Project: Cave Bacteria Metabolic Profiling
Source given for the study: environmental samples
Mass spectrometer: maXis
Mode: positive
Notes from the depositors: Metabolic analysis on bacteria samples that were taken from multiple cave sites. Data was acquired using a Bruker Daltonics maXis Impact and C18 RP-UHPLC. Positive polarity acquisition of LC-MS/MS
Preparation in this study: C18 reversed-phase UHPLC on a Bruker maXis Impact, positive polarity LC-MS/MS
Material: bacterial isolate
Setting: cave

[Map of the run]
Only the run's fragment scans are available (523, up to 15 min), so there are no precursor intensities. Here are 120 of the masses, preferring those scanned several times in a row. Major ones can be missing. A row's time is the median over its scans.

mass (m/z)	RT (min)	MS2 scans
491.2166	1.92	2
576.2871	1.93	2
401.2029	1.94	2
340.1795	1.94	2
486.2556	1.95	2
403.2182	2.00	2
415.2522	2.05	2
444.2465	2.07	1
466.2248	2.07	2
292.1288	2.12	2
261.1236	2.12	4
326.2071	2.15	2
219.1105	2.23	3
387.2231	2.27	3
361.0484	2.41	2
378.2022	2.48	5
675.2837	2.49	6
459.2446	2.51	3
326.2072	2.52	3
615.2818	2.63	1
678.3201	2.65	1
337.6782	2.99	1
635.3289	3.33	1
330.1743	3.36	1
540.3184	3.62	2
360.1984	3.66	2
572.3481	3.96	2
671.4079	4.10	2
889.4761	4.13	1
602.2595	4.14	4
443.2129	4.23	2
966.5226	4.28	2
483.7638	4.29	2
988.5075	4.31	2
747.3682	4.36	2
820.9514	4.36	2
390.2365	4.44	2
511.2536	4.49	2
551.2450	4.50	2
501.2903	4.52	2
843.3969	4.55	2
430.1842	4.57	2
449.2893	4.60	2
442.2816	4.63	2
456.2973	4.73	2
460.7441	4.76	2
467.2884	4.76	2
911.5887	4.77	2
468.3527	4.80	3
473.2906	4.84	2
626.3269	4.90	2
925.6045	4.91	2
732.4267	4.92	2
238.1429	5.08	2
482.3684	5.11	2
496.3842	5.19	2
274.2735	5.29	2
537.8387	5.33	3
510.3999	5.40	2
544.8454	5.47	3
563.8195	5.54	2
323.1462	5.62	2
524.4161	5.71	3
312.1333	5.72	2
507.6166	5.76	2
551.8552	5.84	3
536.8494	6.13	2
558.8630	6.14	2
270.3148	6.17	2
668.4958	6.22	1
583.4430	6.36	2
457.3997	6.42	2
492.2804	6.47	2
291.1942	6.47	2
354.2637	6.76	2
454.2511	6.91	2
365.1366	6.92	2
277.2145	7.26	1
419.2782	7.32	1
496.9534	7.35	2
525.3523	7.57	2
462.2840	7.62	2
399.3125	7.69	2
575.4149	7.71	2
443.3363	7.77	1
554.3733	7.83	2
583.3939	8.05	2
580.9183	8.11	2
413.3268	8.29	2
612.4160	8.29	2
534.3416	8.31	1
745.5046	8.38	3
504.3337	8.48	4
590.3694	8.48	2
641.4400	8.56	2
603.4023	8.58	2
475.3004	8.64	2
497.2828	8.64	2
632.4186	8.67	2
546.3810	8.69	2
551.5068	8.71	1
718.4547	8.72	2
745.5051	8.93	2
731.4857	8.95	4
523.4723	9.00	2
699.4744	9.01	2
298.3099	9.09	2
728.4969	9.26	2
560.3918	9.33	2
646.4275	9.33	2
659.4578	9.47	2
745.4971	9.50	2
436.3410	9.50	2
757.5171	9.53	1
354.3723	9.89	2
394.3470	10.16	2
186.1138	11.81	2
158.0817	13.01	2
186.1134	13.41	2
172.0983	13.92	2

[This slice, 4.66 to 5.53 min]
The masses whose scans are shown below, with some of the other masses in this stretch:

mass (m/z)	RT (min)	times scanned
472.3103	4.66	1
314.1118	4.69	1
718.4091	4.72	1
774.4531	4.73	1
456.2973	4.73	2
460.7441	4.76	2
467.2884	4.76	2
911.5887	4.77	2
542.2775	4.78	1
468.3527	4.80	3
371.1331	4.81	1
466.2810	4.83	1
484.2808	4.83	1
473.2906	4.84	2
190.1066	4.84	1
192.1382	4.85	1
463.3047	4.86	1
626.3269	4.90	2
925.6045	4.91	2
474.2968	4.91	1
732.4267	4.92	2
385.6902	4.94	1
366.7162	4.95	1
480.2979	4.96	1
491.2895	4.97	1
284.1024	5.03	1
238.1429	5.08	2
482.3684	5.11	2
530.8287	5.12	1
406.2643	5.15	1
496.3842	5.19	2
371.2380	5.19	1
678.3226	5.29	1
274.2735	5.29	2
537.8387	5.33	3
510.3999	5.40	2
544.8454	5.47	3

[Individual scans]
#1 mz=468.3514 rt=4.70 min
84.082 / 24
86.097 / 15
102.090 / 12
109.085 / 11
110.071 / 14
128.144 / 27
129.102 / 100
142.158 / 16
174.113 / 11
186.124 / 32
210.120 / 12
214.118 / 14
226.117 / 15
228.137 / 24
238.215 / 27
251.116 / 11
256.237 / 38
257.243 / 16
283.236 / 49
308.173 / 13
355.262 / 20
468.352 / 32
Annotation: Low-mass fragments fit 142.158 C9H20N+, 128.144 C8H18N+, 86.097 C5H12N+, 84.082 C5H10N+. No formula scored well. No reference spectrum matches.

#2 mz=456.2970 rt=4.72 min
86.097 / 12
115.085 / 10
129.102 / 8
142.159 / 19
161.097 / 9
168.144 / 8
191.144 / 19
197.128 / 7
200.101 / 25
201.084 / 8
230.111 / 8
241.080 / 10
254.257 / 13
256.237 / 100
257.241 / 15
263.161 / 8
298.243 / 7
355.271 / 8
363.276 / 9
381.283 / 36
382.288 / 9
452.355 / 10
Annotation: Low-mass fragments fit 142.159 C9H20N+, 86.097 C5H12N+. No formula scored well. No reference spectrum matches.

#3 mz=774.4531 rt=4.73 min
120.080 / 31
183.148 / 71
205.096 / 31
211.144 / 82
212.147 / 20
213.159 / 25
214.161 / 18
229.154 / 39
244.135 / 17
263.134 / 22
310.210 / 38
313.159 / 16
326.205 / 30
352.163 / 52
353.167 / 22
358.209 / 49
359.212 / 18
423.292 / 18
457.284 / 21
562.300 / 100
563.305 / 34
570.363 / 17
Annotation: Ion C42H60N7O7+, likely [M+H]+ of C42H59N7O7; structure open. Class: Polypeptides.
Annotated peaks:
120.080: C8H10N+
183.148: C10H19N2O+
211.144: C11H19N2O2+
213.159: C11H21N2O2+
214.161: C15H20N+
229.154: C11H21N2O3+
263.134: C9H19N4O5+

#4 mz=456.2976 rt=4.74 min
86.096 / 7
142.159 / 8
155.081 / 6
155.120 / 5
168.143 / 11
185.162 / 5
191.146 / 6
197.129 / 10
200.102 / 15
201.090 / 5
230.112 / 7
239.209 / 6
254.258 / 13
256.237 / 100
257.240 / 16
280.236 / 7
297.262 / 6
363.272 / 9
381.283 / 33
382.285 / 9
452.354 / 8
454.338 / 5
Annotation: Low-mass fragments fit 142.159 C9H20N+, 86.096 C5H12N+. No formula scored well. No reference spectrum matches.

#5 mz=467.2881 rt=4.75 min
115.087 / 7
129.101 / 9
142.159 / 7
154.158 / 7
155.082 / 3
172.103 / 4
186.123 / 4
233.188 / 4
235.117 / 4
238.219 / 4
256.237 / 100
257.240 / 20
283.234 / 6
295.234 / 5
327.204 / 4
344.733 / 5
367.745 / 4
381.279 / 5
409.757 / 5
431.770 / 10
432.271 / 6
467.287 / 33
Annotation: Low-mass fragments fit 154.158 C10H20N+, 142.159 C9H20N+, 115.087 C5H11N2O+. No formula scored well. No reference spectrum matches.

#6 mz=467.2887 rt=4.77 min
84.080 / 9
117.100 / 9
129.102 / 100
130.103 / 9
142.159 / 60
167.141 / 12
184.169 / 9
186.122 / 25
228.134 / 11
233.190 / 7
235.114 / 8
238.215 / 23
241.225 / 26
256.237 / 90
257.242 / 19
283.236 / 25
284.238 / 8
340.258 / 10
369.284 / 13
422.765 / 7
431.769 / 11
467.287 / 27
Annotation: Low-mass fragments fit 142.159 C9H20N+, 84.080 C5H10N+. No formula scored well. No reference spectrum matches.

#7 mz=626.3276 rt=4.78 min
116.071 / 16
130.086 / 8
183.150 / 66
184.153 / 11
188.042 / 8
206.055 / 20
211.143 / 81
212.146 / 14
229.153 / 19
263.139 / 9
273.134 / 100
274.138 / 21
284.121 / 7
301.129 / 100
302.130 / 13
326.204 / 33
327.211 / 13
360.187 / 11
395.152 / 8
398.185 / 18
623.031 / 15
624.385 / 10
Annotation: Ion C31H44N7O7+, likely [M+H]+ of C31H43N7O7; structure open.
Annotated peaks:
116.071: C5H10NO2+
130.086: C6H12NO2+
183.150: C10H19N2O+
206.055: C9H8N3O3+
229.153: C11H21N2O3+
263.139: C14H19N2O3+
326.204: C11H28N5O6+
360.187: C14H26N5O6+
395.152: C23H23O6+
398.185: C20H24N5O4+

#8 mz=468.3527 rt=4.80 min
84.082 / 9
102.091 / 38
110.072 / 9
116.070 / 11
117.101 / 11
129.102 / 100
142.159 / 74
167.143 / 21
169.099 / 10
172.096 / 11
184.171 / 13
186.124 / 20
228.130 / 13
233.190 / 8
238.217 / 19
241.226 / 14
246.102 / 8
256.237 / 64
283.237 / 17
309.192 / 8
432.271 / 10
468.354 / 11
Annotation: Ion C24H46N5O4+, likely [M+H]+ of C24H45N5O4; structure open. Class: Carboxylic acids and derivatives. A better scan would help confirm this.
Annotated peaks:
84.082: C5H10N+
102.091: C5H12NO+
110.072: C5H8N3+
116.070: C5H10NO2+
129.102: C6H13N2O+
142.159: C9H20N+
167.143: C11H19O+
169.099: C13H13+
172.096: C8H14NO3+
184.171: C11H22NO+
186.124: C8H16N3O2+
233.190: C16H25O+
238.217: C15H28NO+
241.226: C14H29N2O+
256.237: C14H30N3O+
283.237: C16H31N2O2+
309.192: C15H25N4O3+
468.354: precursor

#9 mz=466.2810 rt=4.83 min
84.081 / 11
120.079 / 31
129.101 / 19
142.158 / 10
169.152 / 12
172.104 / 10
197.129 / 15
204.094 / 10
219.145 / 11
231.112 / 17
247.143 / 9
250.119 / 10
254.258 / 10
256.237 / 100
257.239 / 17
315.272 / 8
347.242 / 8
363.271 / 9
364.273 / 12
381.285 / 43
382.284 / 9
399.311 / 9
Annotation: Low-mass fragments fit 142.158 C9H20N+, 84.081 C5H10N+. No formula scored well. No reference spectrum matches.

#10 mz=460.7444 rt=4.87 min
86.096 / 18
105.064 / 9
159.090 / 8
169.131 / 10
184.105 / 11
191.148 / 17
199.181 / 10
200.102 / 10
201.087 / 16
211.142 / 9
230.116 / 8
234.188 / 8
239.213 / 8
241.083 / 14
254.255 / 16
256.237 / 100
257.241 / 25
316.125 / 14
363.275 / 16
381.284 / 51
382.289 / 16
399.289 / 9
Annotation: Low-mass fragments fit 105.064 C3H9N2O2+, 86.096 C5H12N+. No formula scored well. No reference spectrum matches.

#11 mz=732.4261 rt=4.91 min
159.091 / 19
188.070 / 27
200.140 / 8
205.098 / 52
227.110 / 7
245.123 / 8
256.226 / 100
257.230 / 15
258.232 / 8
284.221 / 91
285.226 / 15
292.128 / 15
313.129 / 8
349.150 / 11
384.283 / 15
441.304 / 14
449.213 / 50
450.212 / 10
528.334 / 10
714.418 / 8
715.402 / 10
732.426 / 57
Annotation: Ion C36H58N7O9+, likely [M+H]+ of C36H57N7O9; structure open. Class: Polypeptides.
Annotated peaks:
159.091: C10H11N2+
200.140: C9H18N3O2+
205.098: C11H13N2O2+
714.418: C36H56N7O8+ (loss of H2O)
715.402: C36H55N6O9+ (loss of NH3)
732.426: precursor

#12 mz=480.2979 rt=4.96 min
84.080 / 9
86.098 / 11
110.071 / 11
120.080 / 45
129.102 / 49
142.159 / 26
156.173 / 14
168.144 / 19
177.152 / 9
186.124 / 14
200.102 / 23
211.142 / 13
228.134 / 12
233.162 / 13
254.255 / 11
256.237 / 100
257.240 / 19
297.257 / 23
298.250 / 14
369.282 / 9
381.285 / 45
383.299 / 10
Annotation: Low-mass fragments fit 142.159 C9H20N+, 86.098 C5H12N+, 84.080 C5H10N+. No formula scored well. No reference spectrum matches.

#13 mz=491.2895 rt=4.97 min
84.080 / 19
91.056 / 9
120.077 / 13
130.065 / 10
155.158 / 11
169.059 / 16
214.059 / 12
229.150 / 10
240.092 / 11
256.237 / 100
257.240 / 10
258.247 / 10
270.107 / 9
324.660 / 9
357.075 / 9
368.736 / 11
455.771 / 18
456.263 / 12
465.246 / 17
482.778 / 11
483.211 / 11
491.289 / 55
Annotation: Low-mass fragments fit 84.080 C5H10N+. No formula scored well. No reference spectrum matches.

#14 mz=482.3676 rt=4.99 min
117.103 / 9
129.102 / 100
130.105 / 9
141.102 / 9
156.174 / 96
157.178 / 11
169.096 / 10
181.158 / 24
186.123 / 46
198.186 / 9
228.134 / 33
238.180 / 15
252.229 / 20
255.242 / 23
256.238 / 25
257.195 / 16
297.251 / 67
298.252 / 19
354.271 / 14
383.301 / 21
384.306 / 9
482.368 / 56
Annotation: Ion C25H48N5O4+, likely [M+H]+ of C25H47N5O4; structure open. Class: Carboxylic acids and derivatives.
Annotated peaks:
117.103: C5H13N2O+
129.102: C6H13N2O+
141.102: C7H13N2O+
156.174: C10H22N+
169.096: C8H13N2O2+
181.158: C12H21O+
186.123: C8H16N3O2+
198.186: C12H24NO+
228.134: C10H18N3O3+
238.180: C14H24NO2+
255.242: C15H31N2O+
256.238: C14H30N3O+
257.195: C12H25N4O2+
297.251: C17H33N2O2+
354.271: C19H36N3O3+
383.301: C20H39N4O3+ (loss of C5H9NO)
482.368: precursor
Candidates for C25H47N5O4 [M+H]+, with the chance of each:
CCCCCCCCCC1CC(=O)NCC(=O)NC(CCCCN)C(=O)NC(C(C)C)C(=O)N1 (10%)
CC(C)CCCCCCC1CC(=O)NCC(=O)NC(CCCCN)C(=O)NC(C(C)C)C(=O)N1 (in silico) (3%)
not listed (87%)

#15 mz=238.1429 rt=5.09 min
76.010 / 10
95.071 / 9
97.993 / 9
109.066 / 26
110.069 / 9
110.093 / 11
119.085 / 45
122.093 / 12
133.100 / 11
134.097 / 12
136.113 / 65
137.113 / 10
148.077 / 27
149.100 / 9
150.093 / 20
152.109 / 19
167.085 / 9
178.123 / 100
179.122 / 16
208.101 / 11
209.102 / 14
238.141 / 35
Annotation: Tentative composition C13H20NO3+.
Annotated peaks:
109.066: C7H9O+
119.085: C9H11+
133.100: C10H13+
134.097: C9H12N+
136.113: C9H14N+
148.077: C9H10NO+ (loss of C4H10O2)
150.093: C9H12NO+ (loss of C4H8O2)
167.085: C13H11+
178.123: C11H16NO+ (loss of C2H4O2)

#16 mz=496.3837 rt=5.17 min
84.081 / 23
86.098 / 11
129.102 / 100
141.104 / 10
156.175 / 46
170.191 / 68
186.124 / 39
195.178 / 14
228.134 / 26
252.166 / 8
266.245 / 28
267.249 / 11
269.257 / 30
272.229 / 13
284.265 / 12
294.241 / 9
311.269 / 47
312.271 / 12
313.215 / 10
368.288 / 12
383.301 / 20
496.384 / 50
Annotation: Ion C26H50N5O4+, likely [M+H]+ of C26H49N5O4; structure open. Class: Carboxylic acids and derivatives.
Annotated peaks:
84.081: C5H10N+
86.098: C5H12N+
129.102: C6H13N2O+
141.104: C7H13N2O+
156.175: C10H22N+
170.191: C11H24N+
186.124: C8H16N3O2+
228.134: C10H18N3O3+
252.166: C8H22N5O4+
266.245: C17H32NO+
269.257: C16H33N2O+
311.269: C18H35N2O2+
313.215: C16H29N2O4+
368.288: C20H38N3O3+
383.301: C20H39N4O3+
496.384: precursor

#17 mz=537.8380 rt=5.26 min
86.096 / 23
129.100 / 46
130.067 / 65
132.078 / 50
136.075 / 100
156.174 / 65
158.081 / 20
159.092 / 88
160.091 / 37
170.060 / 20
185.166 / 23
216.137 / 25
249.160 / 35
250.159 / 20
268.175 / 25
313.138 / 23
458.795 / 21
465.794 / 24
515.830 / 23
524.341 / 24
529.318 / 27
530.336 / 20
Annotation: Low-mass fragments fit 156.174 C10H22N+, 86.096 C5H12N+. No formula scored well. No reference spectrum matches.

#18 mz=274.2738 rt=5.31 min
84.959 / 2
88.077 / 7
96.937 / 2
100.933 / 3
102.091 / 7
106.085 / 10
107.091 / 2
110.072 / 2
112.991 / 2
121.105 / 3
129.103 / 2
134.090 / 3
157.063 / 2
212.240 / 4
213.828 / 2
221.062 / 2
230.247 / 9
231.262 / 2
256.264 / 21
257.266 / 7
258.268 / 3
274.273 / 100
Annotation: Tentative composition C16H36NO2+.
Annotated peaks:
88.077: C4H10NO+
102.091: C5H12NO+
106.085: C4H12NO2+
212.240: C14H30N+ (loss of C2H6O2)
230.247: C14H32NO+ (loss of C2H4O)
256.264: C16H34NO+ (loss of H2O)
274.273: precursor

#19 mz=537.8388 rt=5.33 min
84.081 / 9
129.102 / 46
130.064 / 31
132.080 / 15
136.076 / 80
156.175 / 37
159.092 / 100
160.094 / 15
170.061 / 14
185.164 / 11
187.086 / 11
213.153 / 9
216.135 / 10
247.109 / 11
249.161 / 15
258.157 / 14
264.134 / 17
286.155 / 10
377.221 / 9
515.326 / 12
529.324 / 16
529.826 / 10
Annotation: Low-mass fragments fit 156.175 C10H22N+, 84.081 C5H10N+. No formula scored well. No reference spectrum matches.

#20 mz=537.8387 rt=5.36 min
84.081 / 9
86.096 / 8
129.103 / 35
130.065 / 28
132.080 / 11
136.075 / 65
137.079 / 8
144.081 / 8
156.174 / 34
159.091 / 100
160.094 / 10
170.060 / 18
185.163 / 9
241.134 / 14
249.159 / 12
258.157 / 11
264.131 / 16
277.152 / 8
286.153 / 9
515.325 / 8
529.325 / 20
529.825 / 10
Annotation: Low-mass fragments fit 156.174 C10H22N+, 86.096 C5H12N+, 84.081 C5H10N+. No formula scored well. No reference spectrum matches.

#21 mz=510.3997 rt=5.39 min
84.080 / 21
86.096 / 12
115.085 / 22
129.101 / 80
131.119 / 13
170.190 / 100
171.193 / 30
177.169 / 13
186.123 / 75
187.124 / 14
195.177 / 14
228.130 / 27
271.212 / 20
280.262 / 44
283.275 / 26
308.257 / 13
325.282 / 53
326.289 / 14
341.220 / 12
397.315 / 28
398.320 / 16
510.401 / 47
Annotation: Ion C27H52N5O4+, likely [M+H]+ of C27H51N5O4; structure open. Class: Carboxylic acids and derivatives.
Annotated peaks:
84.080: C5H10N+
86.096: C5H12N+
129.101: C6H13N2O+
131.119: C6H15N2O+
170.190: C11H24N+
186.123: C8H16N3O2+
271.212: C13H27N4O2+
280.262: C18H34NO+
283.275: C17H35N2O+
325.282: C19H37N2O2+
326.289: C17H36N5O+
341.220: C16H29N4O4+
397.315: C21H41N4O3+
398.320: C25H40N3O+
510.401: precursor

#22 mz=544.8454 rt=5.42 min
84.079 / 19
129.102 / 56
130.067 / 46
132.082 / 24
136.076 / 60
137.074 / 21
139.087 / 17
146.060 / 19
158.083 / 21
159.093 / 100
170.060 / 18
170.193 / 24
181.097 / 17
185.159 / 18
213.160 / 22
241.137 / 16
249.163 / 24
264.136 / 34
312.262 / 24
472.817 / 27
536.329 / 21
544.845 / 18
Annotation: Low-mass fragments fit 84.079 C5H10N+. No formula scored well. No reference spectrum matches.

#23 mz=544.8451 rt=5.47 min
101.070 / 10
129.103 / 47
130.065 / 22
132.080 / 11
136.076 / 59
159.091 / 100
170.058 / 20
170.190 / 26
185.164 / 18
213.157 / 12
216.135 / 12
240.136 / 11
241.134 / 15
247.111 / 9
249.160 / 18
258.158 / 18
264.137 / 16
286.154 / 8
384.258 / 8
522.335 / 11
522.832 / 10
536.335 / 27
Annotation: Low-mass fragments fit 170.190 C11H24N+, 101.070 C4H9N2O+. No formula scored well. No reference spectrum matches.

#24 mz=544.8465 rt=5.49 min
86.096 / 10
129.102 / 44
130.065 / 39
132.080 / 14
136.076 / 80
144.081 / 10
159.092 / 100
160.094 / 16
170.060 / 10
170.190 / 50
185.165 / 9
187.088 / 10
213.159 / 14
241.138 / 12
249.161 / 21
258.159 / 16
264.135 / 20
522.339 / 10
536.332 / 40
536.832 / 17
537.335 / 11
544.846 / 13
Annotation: Low-mass fragments fit 170.190 C11H24N+, 86.096 C5H12N+. No formula scored well. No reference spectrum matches.

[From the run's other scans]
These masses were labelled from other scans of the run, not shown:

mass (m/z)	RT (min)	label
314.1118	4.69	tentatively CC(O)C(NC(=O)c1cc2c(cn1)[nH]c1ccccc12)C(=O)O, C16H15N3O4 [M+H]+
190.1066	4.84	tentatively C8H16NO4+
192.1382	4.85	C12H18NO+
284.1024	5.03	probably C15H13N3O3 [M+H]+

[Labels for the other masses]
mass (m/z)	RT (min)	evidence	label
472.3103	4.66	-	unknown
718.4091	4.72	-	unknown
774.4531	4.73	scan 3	probably C42H59N7O7 [M+H]+
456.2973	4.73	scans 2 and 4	unknown
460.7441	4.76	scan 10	unknown
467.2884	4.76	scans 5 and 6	unknown
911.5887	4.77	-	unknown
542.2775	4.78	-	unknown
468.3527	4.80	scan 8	probably C24H45N5O4 [M+H]+
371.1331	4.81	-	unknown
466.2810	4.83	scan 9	unknown
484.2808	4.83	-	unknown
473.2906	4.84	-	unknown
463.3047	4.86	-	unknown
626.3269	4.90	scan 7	probably C31H43N7O7 [M+H]+
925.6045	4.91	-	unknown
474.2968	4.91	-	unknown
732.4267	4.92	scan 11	probably C36H57N7O9 [M+H]+
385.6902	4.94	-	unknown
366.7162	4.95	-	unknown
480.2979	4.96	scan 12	unknown
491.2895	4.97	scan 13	unknown
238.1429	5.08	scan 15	tentatively C13H20NO3+
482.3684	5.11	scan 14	probably C25H47N5O4 [M+H]+
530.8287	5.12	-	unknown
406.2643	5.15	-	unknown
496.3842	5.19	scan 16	probably C26H49N5O4 [M+H]+
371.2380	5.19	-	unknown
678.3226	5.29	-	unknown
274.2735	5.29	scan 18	tentatively C16H36NO2+
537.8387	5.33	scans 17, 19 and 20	unknown
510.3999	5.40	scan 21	probably C27H51N5O4 [M+H]+
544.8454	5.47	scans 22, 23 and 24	unknown